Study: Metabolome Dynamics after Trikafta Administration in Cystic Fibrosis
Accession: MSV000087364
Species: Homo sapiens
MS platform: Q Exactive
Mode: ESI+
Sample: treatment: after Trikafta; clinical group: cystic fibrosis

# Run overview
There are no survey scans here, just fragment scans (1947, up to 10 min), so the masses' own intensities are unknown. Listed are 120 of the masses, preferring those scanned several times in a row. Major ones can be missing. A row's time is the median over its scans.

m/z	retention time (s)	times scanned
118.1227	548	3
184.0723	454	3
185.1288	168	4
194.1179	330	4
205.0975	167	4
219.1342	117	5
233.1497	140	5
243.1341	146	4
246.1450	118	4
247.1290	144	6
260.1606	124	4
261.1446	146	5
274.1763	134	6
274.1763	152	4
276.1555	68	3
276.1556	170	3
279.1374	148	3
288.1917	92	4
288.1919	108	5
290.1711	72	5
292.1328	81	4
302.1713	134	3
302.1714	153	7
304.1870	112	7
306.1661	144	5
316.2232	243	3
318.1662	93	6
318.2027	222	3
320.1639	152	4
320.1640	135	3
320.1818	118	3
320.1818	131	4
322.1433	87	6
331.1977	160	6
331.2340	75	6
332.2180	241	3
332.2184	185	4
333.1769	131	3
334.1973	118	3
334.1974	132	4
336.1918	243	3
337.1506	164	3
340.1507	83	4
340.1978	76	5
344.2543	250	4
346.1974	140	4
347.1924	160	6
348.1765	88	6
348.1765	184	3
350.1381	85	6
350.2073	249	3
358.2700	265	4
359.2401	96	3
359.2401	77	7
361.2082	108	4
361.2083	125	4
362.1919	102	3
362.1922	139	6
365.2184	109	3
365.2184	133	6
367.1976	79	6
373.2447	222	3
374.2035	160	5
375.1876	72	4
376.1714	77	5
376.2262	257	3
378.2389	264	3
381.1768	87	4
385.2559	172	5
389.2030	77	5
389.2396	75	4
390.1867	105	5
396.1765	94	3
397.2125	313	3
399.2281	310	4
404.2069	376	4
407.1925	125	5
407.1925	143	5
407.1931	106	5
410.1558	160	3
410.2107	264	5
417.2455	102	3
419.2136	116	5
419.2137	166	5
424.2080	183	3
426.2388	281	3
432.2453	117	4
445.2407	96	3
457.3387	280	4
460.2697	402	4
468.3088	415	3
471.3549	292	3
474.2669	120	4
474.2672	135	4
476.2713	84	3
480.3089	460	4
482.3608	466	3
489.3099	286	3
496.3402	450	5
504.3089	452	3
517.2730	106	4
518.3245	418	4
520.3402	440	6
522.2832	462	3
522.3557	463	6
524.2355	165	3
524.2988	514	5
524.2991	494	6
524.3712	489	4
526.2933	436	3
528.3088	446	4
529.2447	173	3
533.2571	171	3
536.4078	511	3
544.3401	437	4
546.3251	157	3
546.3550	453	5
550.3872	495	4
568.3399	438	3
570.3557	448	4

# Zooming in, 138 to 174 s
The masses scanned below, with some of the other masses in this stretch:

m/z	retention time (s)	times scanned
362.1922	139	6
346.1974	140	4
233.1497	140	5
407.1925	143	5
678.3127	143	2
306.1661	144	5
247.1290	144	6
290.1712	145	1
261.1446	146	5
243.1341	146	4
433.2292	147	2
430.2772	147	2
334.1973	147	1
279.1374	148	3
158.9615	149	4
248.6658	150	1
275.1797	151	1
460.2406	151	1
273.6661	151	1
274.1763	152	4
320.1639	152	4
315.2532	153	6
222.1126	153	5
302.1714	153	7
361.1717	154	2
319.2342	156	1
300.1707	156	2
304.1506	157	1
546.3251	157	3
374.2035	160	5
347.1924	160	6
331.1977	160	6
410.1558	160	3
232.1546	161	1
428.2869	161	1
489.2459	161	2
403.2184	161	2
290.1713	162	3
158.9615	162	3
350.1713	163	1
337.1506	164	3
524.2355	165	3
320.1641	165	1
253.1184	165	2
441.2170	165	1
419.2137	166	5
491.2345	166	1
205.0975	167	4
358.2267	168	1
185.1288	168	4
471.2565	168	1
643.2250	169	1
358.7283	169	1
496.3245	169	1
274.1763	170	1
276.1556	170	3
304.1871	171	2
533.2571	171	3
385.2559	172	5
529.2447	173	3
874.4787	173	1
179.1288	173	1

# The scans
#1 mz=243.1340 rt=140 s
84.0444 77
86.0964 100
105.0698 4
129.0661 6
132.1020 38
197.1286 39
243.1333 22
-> Composition C11H19N2O4+; not identified further. (p = 1.00).
Peaks:
84.0444 C4H6NO+
86.0964 C5H12N+
105.0698 C8H9+
129.0661 C5H9N2O2+
132.1020 C6H14NO2+
197.1286 C10H17N2O2+
243.1333 C11H19N2O4+ (precursor)

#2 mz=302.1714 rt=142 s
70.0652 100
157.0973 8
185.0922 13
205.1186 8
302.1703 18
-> [M+H]+ of C13H23N3O5; probably Ser-Pro-Val, CC(C)C(NC(=O)C1CCCN1C(=O)C(N)CO)C(=O)O or a near isomer. (p = 0.71).
Peaks:
70.0652 C4H8N+
157.0973 C7H13N2O2+
185.0922 C8H13N2O3+
205.1186 C8H17N2O4+
302.1703 C13H24N3O5+ (precursor)

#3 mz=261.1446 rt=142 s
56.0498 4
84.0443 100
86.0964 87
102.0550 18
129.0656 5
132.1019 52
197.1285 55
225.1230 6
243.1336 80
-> Ion C11H21N2O5+, likely [M+H]+ of C11H20N2O5; structure open. (p = 0.98).
Ranked candidates for C11H20N2O5 [M+H]+:
glutamylisoleucine, CCC(C)C(NC(=O)C(N)CCC(=O)O)C(=O)O (0.43)
Glu-Leu, CC(C)CC(NC(=O)C(N)CCC(=O)O)C(=O)O (0.03)
gamma-Glu-Ile, CCC(C)C(NC(=O)CCC(N)C(=O)O)C(=O)O (0.03)
something else (0.51)
Peaks:
56.0498 C3H6N+
84.0443 C4H6NO+
86.0964 C5H12N+
102.0550 C4H8NO2+
129.0656 C5H9N2O2+
132.1019 C6H14NO2+
197.1285 C10H17N2O2+
225.1230 C11H17N2O3+
243.1336 C11H19N2O4+

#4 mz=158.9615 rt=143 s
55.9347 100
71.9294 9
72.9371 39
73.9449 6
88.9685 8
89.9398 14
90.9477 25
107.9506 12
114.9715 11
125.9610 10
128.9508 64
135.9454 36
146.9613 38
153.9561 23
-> Likely salt cluster ion. (p = 0.80)

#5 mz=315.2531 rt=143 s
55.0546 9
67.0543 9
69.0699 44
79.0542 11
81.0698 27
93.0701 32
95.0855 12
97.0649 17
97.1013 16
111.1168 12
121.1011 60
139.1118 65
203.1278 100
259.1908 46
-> Level 2: Dibutyl sebacate | C18H34O4 | [M+H]+ | CCCCOC(=O)CCCCCCCCC(=O)OCCCC Isomers are not excluded.
Peaks:
55.0546 C4H7+
67.0543 C5H7+
69.0699 C5H9+
79.0542 C6H7+
81.0698 C6H9+
93.0701 C7H9+
95.0855 C7H11+
97.0649 C6H9O+
97.1013 C7H13+
111.1168 C8H15+
121.1011 C9H13+
139.1118 C9H15O+
203.1278 C10H19O4+
259.1908 C14H27O4+ (*OC(=O)CCCCCCCCC(=O)OCCCC)

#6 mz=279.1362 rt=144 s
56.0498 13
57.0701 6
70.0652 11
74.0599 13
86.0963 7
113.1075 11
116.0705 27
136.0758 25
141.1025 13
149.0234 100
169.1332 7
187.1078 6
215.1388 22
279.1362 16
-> Small ions: 169.1332 C9H17N2O+, 141.1025 C7H13N2O+, 116.0705 C5H10NO2+, 113.1075 C6H13N2+, 86.0963 C5H12N+, 74.0599 C3H8NO+, 70.0652 C4H8N+, 57.0701 C4H9+, 56.0498 C3H6N+.

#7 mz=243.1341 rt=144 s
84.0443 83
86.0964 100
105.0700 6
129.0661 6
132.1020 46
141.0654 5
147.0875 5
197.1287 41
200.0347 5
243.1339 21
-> Comes out with scan 3, and the two masses fit one molecule, C11H20N2O5, as [M+H]+ there and [M+H-H2O]+ here. The ion is then C11H19N2O4+.
Peaks:
84.0443 C4H6NO+
86.0964 C5H12N+
105.0700 C8H9+
129.0661 C5H9N2O2+
132.1020 C6H14NO2+
141.0654 C6H9N2O2+
197.1287 C10H17N2O2+
243.1339 C11H19N2O4+ (precursor)

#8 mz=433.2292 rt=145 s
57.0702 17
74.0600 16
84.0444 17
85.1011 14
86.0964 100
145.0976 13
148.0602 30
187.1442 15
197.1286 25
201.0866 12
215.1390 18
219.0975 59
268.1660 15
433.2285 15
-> Ion C18H33N4O8+, likely [M+H]+ of C18H32N4O8; structure open. (p = 0.99).
Peaks:
57.0702 C4H9+
74.0600 C3H8NO+
84.0444 C4H6NO+
85.1011 C6H13+
86.0964 C5H12N+
145.0976 C6H13N2O2+
148.0602 C5H10NO4+
187.1442 C9H19N2O2+
197.1286 C10H17N2O2+
201.0866 C8H13N2O4+
215.1390 C10H19N2O3+
219.0975 C8H15N2O5+
268.1660 C13H22N3O3+
433.2285 C18H33N4O8+ (precursor)

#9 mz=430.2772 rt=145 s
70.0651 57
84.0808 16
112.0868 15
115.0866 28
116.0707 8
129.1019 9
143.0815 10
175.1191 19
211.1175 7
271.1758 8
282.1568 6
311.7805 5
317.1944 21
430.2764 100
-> Small ions: 143.0815 C6H11N2O2+, 129.1019 C6H13N2O+, 116.0707 C5H10NO2+, 115.0866 C5H11N2O+, 112.0868 C5H10N3+, 84.0808 C5H10N+, 70.0651 C4H8N+.

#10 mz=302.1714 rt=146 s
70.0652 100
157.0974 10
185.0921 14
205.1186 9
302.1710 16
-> [M+H]+ of C13H23N3O5; probably Ser-Pro-Val, CC(C)C(NC(=O)C1CCCN1C(=O)C(N)CO)C(=O)O or a near isomer. (p = 0.71).
Peaks:
70.0652 C4H8N+
157.0974 C7H13N2O2+
185.0921 C8H13N2O3+
205.1186 C8H17N2O4+
302.1710 C13H24N3O5+ (precursor)

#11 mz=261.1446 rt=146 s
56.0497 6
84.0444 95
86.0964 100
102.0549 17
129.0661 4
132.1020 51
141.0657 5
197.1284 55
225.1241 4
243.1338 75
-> Ion C11H21N2O5+, likely [M+H]+ of C11H20N2O5; structure open. (p = 0.98). Class: Carboxylic acids and derivatives.
Ranked candidates for C11H20N2O5 [M+H]+:
glutamylisoleucine, CCC(C)C(NC(=O)C(N)CCC(=O)O)C(=O)O (0.43)
Glu-Leu, CC(C)CC(NC(=O)C(N)CCC(=O)O)C(=O)O (0.03)
gamma-Glu-Ile, CCC(C)C(NC(=O)CCC(N)C(=O)O)C(=O)O (0.03)
something else (0.51)
Peaks:
56.0497 C3H6N+
84.0444 C4H6NO+
86.0964 C5H12N+
102.0549 C4H8NO2+
129.0661 C5H9N2O2+
132.1020 C6H14NO2+
141.0657 C6H9N2O2+
197.1284 C10H17N2O2+
225.1241 C11H17N2O3+
243.1338 C11H19N2O4+

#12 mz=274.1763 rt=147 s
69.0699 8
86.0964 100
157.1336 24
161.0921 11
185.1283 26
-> Ion C12H24N3O4+, likely [M+H]+ of C12H23N3O4; structure open. (p = 0.99).
Ranked candidates for C12H23N3O4 [M+H]+:
Ile-Ala-Ala, CCC(C)C(N)C(=O)NC(C)C(=O)NC(C)C(=O)O (0.13)
Leu-Ala-Ala, CC(C)CC(N)C(=O)NC(C)C(=O)NC(C)C(=O)O (0.07)
Ala-Ile-Ala, CCC(C)C(NC(=O)C(C)N)C(=O)NC(C)C(=O)O (0.05)
Ala-Leu-Ala, CC(C)CC(NC(=O)C(C)N)C(=O)NC(C)C(=O)O (0.03)
something else (0.72)
Peaks:
69.0699 C5H9+
86.0964 C5H12N+
157.1336 C8H17N2O+
161.0921 C6H13N2O3+
185.1283 C9H17N2O2+

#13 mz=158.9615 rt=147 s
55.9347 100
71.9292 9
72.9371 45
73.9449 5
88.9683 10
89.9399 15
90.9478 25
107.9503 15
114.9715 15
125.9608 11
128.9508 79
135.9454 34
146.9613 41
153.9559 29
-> Likely salt cluster ion. (p = 0.80)

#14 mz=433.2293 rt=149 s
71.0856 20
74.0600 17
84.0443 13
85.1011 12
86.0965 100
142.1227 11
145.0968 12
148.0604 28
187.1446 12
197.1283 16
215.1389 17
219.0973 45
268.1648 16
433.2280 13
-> Ion C18H33N4O8+, likely [M+H]+ of C18H32N4O8; structure open. (p = 1.00).
Peaks:
71.0856 C5H11+
74.0600 C3H8NO+
84.0443 C4H6NO+
85.1011 C6H13+
86.0965 C5H12N+
142.1227 C8H16NO+
145.0968 C6H13N2O2+
148.0604 C5H10NO4+
187.1446 C9H19N2O2+
197.1283 C10H17N2O2+
215.1389 C10H19N2O3+
219.0973 C8H15N2O5+
268.1648 C13H22N3O3+
433.2280 C18H33N4O8+ (precursor)

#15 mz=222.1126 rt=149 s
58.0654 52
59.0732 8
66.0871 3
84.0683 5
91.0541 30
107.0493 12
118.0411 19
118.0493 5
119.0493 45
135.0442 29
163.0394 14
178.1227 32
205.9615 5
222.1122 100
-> Composition C12H16NO3+; not identified further. (p = 1.00).
Peaks:
58.0654 C3H8N+
91.0541 C7H7+
107.0493 C7H7O+
118.0411 C8H6O+•
118.0493 C4H8NO3+
119.0493 C8H7O+
135.0442 C8H7O2+
163.0394 C9H7O3+
178.1227 C11H16NO+
222.1122 C12H16NO3+ (precursor)

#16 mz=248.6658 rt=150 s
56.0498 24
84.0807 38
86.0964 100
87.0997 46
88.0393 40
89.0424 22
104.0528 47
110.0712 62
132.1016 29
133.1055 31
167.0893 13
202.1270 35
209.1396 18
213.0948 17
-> No annotation.

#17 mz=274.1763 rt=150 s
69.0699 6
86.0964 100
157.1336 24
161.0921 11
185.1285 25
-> Ion C12H24N3O4+, likely [M+H]+ of C12H23N3O4; structure open. (p = 0.99).
Ranked candidates for C12H23N3O4 [M+H]+:
Ile-Ala-Ala, CCC(C)C(N)C(=O)NC(C)C(=O)NC(C)C(=O)O (0.13)
Leu-Ala-Ala, CC(C)CC(N)C(=O)NC(C)C(=O)NC(C)C(=O)O (0.07)
Ala-Ile-Ala, CCC(C)C(NC(=O)C(C)N)C(=O)NC(C)C(=O)O (0.05)
Ala-Leu-Ala, CC(C)CC(NC(=O)C(C)N)C(=O)NC(C)C(=O)O (0.03)
something else (0.72)
Peaks:
69.0699 C5H9+
86.0964 C5H12N+
157.1336 C8H17N2O+
161.0921 C6H13N2O3+
185.1285 C9H17N2O2+

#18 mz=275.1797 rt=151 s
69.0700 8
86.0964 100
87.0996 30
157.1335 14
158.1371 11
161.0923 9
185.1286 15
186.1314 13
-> Tentatively Ala-Ala-Ile, CCC(C)C(NC(=O)C(C)NC(=O)C(C)N)C(=O)O or a related isomer (C12H23N3O4, [M+H]+). (p = 0.51) Class: Polypeptides. The selected precursor is its M+1 isotope peak.

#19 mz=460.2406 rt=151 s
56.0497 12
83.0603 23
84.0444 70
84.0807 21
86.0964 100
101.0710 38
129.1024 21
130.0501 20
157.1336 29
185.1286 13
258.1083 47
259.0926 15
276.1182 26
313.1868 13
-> Ion C19H34N5O8+, likely [M+H]+ of C19H33N5O8; structure open. (p = 0.78).
Peaks:
56.0497 C3H6N+
83.0603 C4H7N2+
84.0444 C4H6NO+
84.0807 C5H10N+
86.0964 C5H12N+
101.0710 C4H9N2O+
129.1024 C6H13N2O+
130.0501 C5H8NO3+
157.1336 C8H17N2O+
185.1286 C9H17N2O2+
258.1083 C10H16N3O5+
259.0926 C10H15N2O6+
276.1182 C10H18N3O6+

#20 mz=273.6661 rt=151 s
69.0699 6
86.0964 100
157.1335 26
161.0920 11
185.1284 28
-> Small ions: 69.0699 C5H9+.

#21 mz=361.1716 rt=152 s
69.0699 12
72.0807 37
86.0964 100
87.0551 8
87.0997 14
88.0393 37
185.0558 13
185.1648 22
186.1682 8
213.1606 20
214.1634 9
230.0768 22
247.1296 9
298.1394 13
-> Ion C14H25N4O7+, likely [M+H]+ of C14H24N4O7; structure open. (p = 0.95).
Ranked candidates for C14H24N4O7 [M+H]+:
Asn-Asp-Ile, CCC(C)C(NC(=O)C(CC(=O)O)NC(=O)C(N)CC(N)=O)C(=O)O (0.10)
something else (0.90)
Peaks:
69.0699 C5H9+
72.0807 C4H10N+
86.0964 C5H12N+
87.0551 C3H7N2O+
88.0393 C3H6NO2+
185.0558 C7H9N2O4+
185.1648 C10H21N2O+
213.1606 C11H21N2O2+
230.0768 C8H12N3O5+
247.1296 C10H19N2O5+
298.1394 C13H20N3O5+

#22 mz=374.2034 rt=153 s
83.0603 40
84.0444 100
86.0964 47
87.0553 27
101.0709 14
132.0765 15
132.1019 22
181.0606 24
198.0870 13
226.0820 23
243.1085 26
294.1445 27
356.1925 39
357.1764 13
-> Ion C15H28N5O6+, likely [M+H]+ of C15H27N5O6; structure open. (p = 0.98). Class: Polypeptides.
Peaks:
83.0603 C4H7N2+
84.0444 C4H6NO+
86.0964 C5H12N+
87.0553 C3H7N2O+
101.0709 C4H9N2O+
132.0765 C4H10N3O2+
132.1019 C6H14NO2+
181.0606 C8H9N2O3+
198.0870 C8H12N3O3+
226.0820 C9H12N3O4+
243.1085 C9H15N4O4+
294.1445 C14H20N3O4+
356.1925 C15H26N5O5+
357.1764 C15H25N4O6+

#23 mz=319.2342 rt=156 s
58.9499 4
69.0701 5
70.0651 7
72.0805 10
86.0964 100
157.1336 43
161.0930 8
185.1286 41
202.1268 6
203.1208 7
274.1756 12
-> Tentative composition C14H31N4O4+. (p = 0.81).
Peaks:
69.0701 C5H9+
70.0651 C4H8N+
72.0805 C4H10N+
86.0964 C5H12N+
157.1336 C8H17N2O+
161.0930 C6H13N2O3+
185.1286 C9H17N2O2+
274.1756 C12H24N3O4+

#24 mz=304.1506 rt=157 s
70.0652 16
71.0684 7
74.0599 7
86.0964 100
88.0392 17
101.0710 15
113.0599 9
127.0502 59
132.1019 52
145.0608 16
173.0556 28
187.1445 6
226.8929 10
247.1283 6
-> Composition C12H22N3O6+; not identified further. Possibly formed in the source. (p = 1.00).
Peaks:
70.0652 C4H8N+
74.0599 C3H8NO+
86.0964 C5H12N+
88.0392 C3H6NO2+
101.0710 C4H9N2O+
113.0599 C6H9O2+
127.0502 C5H7N2O2+
132.1019 C6H14NO2+
145.0608 C5H9N2O3+
173.0556 C6H9N2O4+
187.1445 C9H19N2O2+
247.1283 C10H19N2O5+

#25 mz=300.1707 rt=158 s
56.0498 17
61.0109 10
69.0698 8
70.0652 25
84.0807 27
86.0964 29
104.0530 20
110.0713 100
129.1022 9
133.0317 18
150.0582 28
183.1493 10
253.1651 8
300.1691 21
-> Small ions: 129.1022 C6H13N2O+, 110.0713 C5H8N3+, 86.0964 C5H12N+, 84.0807 C5H10N+, 70.0652 C4H8N+, 69.0698 C5H9+, 56.0498 C3H6N+. Ranked ion formulas (unconfirmed): C17H22N3O2+, score 0.36.

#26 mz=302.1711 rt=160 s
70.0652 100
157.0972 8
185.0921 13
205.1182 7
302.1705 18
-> [M+H]+ of C13H23N3O5; probably Ser-Pro-Val, CC(C)C(NC(=O)C1CCCN1C(=O)C(N)CO)C(=O)O or a near isomer. (p = 0.71).
Peaks:
70.0652 C4H8N+
157.0972 C7H13N2O2+
185.0921 C8H13N2O3+
205.1182 C8H17N2O4+
302.1705 C13H24N3O5+ (precursor)

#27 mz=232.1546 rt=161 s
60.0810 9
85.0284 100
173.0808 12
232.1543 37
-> Level 3: CAR 4:0 | C11H21NO4 | [M+H]+. Branching and the place of the chain on the backbone are not determined.
Peaks:
60.0810 C3H10N+
85.0284 C4H5O2+
173.0808 C8H13O4+
232.1543 C11H22NO4+ (precursor)

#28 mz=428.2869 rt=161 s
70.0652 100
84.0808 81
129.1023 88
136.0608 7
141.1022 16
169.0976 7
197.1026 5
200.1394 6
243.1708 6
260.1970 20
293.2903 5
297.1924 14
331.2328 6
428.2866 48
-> Level 3: related to the [M+H]+ ion of alanylprolyllysine, CC(N)C(=O)N1CCCC1C(=O)NC(CCCCN)C(=O)O, with +C6H11NO (+113.0841 Da). So [M+H]+ of C20H37N5O5. The formula is firmer than the structure.
Peaks:
70.0652 C4H8N+
84.0808 C5H10N+
129.1023 C6H13N2O+
141.1022 C7H13N2O+
169.0976 C8H13N2O2+
243.1708 C12H23N2O3+
260.1970 C12H26N3O3+
297.1924 C14H25N4O3+
428.2866 C20H38N5O5+ (precursor)

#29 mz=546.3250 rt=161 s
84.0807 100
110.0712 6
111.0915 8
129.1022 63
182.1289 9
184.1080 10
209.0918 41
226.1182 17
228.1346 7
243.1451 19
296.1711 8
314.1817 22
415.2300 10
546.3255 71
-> Tentative composition C23H44N7O8+. (p = 0.51).
Peaks:
84.0807 C5H10N+
110.0712 C5H8N3+
111.0915 C6H11N2+
129.1022 C6H13N2O+
182.1289 C9H16N3O+
184.1080 C8H14N3O2+
209.0918 C10H13N2O3+
226.1182 C10H16N3O3+
228.1346 C10H18N3O3+
243.1451 C10H19N4O3+
415.2300 C17H31N6O6+
546.3255 C23H44N7O8+ (precursor)

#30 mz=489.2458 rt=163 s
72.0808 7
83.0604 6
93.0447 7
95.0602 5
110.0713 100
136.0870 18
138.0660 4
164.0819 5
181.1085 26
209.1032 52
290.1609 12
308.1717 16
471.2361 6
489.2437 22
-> Ion C23H33N6O6+, likely [M+H]+ of C23H32N6O6; structure open. (p = 0.95).
Ranked candidates for C23H32N6O6 [M+H]+:
CC(NC(=O)C(N)Cc1cnc[nH]1)C(=O)NC(C(=O)NC(Cc1ccc(O)cc1)C(=O)O)C(C)C (in silico) (0.14)
CC(N)C(=O)NC(Cc1cnc[nH]1)C(=O)NC(C(=O)NC(Cc1ccc(O)cc1)C(=O)O)C(C)C (in silico) (0.03)
something else (0.83)
Peaks:
72.0808 C4H10N+
83.0604 C4H7N2+
93.0447 C5H5N2+
95.0602 C5H7N2+
110.0713 C5H8N3+
136.0870 C7H10N3+
138.0660 C6H8N3O+
164.0819 C8H10N3O+
181.1085 C8H13N4O+
209.1032 C9H13N4O2+
290.1609 C14H20N5O2+
308.1717 C14H22N5O3+
471.2361 C23H31N6O5+
489.2437 C23H33N6O6+ (precursor)

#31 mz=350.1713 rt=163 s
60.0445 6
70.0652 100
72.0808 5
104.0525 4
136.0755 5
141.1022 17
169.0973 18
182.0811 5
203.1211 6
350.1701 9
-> [M+H]+ of C17H23N3O5; probably Ala-Pro-Tyr, CC(N)C(=O)N1CCCC1C(=O)NC(Cc1ccc(O)cc1)C(=O)O or a near isomer. (p = 0.71).
Peaks:
60.0445 C2H6NO+
70.0652 C4H8N+
72.0808 C4H10N+
136.0755 C8H10NO+
141.1022 C7H13N2O+
169.0973 C8H13N2O2+
182.0811 C9H12NO3+
350.1701 C17H24N3O5+ (precursor)

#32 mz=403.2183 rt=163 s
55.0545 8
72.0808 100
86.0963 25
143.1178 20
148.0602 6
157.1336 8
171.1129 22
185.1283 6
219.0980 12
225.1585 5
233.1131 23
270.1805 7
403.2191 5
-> Ion C17H31N4O7+, likely [M+H]+ of C17H30N4O7; structure open. (p = 0.98).
Ranked candidates for C17H30N4O7 [M+H]+:
CC(C)CC(NC(=O)CN)C(=O)NC(C(=O)NC(CC(=O)O)C(=O)O)C(C)C (in silico) (0.07)
CCC(C)C(NC(=O)CN)C(=O)NC(C(=O)NC(CC(=O)O)C(=O)O)C(C)C (in silico) (0.04)
something else (0.89)
Peaks:
55.0545 C4H7+
72.0808 C4H10N+
86.0963 C5H12N+
143.1178 C7H15N2O+
148.0602 C5H10NO4+
157.1336 C8H17N2O+
171.1129 C8H15N2O2+
185.1283 C9H17N2O2+
219.0980 C8H15N2O5+
233.1131 C9H17N2O5+
270.1805 C13H24N3O3+
403.2191 C17H31N4O7+ (precursor)

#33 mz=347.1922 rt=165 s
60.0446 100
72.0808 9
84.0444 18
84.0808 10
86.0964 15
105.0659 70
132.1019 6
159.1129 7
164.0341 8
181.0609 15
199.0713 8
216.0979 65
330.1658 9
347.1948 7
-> Ion C14H27N4O6+, likely [M+H]+ of C14H26N4O6; structure open. (p = 1.00).
Ranked candidates for C14H26N4O6 [M+H]+:
Ser-Gln-Leu, CC(C)CC(NC(=O)C(CCC(N)=O)NC(=O)C(N)CO)C(=O)O (0.27)
Ser-Gln-Ile, CCC(C)C(NC(=O)C(CCC(N)=O)NC(=O)C(N)CO)C(=O)O (0.08)
something else (0.65)
Peaks:
60.0446 C2H6NO+
72.0808 C4H10N+
84.0444 C4H6NO+
84.0808 C5H10N+
86.0964 C5H12N+
105.0659 C3H9N2O2+
132.1019 C6H14NO2+
159.1129 C7H15N2O2+
164.0341 C8H6NO3+
181.0609 C8H9N2O3+
199.0713 C8H11N2O4+
216.0979 C8H14N3O4+
330.1658 C14H24N3O6+
347.1948 C14H27N4O6+ (precursor)

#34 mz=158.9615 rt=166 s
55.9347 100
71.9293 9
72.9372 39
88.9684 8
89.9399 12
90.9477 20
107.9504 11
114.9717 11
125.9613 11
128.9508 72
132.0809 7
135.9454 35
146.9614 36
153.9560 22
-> Likely salt cluster ion. (p = 0.80)

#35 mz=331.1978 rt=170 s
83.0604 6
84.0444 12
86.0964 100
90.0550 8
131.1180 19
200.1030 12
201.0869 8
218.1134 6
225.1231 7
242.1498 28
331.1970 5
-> Ion C14H27N4O5+, likely [M+H]+ of C14H26N4O5; structure open. (p = 1.00).
Ranked candidates for C14H26N4O5 [M+H]+:
Leu-Gln-Ala, CC(C)CC(N)C(=O)NC(CCC(N)=O)C(=O)NC(C)C(=O)O (0.17)
Ile-Gln-Ala, CCC(C)C(N)C(=O)NC(CCC(N)=O)C(=O)NC(C)C(=O)O (0.13)
something else (0.70)
Peaks:
83.0604 C4H7N2+
84.0444 C4H6NO+
86.0964 C5H12N+
90.0550 C3H8NO2+
131.1180 C6H15N2O+
200.1030 C8H14N3O3+
201.0869 C8H13N2O4+
218.1134 C8H16N3O4+
225.1231 C11H17N2O3+
242.1498 C11H20N3O3+
331.1970 C14H27N4O5+ (precursor)

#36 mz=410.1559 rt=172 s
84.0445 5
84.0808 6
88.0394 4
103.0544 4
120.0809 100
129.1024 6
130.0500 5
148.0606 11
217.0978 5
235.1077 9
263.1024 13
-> [M+H]+ of C18H23N3O8; probably Phe-Asp-Glu, NC(Cc1ccccc1)C(=O)NC(CC(=O)O)C(=O)NC(CCC(=O)O)C(=O)O or a near isomer. (p = 0.74).
Peaks:
84.0445 C4H6NO+
84.0808 C5H10N+
88.0394 C3H6NO2+
103.0544 C8H7+
120.0809 C8H10N+
129.1024 C6H13N2O+
130.0500 C5H8NO3+
148.0606 C5H10NO4+
217.0978 C12H13N2O2+
235.1077 C12H15N2O3+
263.1024 C13H15N2O4+

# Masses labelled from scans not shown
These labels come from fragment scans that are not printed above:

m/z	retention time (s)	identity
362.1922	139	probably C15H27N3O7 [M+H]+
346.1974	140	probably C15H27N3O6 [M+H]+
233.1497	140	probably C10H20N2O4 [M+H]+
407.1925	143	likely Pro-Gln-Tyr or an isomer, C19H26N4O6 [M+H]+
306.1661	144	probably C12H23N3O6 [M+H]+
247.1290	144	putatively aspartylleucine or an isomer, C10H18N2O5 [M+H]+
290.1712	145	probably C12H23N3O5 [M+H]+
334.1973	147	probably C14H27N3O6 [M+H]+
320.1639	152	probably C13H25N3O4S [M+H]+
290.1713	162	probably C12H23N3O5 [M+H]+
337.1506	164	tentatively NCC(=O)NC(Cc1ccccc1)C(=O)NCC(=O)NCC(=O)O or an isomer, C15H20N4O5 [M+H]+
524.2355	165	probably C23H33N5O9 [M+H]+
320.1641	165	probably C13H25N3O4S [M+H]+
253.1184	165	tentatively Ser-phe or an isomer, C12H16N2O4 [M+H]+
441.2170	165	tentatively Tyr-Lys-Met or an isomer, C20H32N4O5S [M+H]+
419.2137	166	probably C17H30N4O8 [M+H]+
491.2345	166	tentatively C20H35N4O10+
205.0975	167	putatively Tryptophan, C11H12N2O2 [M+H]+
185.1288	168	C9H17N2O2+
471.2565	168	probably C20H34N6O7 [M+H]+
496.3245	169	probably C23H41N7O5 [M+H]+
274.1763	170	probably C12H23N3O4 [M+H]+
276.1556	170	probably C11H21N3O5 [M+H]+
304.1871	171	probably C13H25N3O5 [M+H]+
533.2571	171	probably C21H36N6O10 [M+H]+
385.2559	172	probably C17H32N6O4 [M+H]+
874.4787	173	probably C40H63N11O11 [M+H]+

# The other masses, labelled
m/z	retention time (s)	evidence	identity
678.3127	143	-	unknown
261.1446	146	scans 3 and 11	probably C11H20N2O5 [M+H]+
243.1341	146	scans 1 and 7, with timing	probably [M+H-H2O]+ of the molecule that gives 261.1446 (C11H20N2O5)
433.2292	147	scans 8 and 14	probably C18H32N4O8 [M+H]+
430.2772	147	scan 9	unknown
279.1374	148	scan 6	unknown
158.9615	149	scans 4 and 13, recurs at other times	probably a salt cluster ion (perhaps background, or a peak's tail)
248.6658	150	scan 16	unknown
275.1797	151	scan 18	perhaps an isotope peak of C12H24N3O4+
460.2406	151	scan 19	probably C19H33N5O8 [M+H]+
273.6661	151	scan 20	unknown
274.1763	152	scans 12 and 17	probably C12H23N3O4 [M+H]+
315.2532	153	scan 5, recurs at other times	putatively Dibutyl sebacate, C18H34O4 [M+H]+, usually a lab contaminant (perhaps background, or a peak's tail)
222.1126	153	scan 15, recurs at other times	C12H16NO3+ (perhaps background, or a peak's tail)
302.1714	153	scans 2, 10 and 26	likely Ser-Pro-Val or an isomer, C13H23N3O5 [M+H]+
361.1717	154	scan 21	probably C14H24N4O7 [M+H]+
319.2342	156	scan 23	tentatively C14H31N4O4+
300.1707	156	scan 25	unknown
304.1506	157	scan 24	C12H22N3O6+
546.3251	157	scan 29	tentatively C23H44N7O8+
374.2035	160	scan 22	probably C15H27N5O6 [M+H]+
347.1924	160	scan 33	probably C14H26N4O6 [M+H]+
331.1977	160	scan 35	probably C14H26N4O5 [M+H]+
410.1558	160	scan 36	likely Phe-Asp-Glu or an isomer, C18H23N3O8 [M+H]+
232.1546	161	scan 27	CAR 4:0, C11H21NO4 [M+H]+
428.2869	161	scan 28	probably C20H37N5O5 [M+H]+
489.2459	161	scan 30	probably C23H32N6O6 [M+H]+
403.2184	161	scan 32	probably C17H30N4O7 [M+H]+
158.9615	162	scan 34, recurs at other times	probably a salt cluster ion (perhaps background, or a peak's tail)
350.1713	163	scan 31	likely Ala-Pro-Tyr or an isomer, C17H23N3O5 [M+H]+
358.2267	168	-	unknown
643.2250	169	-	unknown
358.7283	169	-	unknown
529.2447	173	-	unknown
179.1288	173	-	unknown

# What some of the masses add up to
- At 146 s, 2 masses probably come from one molecule, C11H20N2O5: 261.1446 [M+H]+ and 243.1341 [M+H-H2O]+.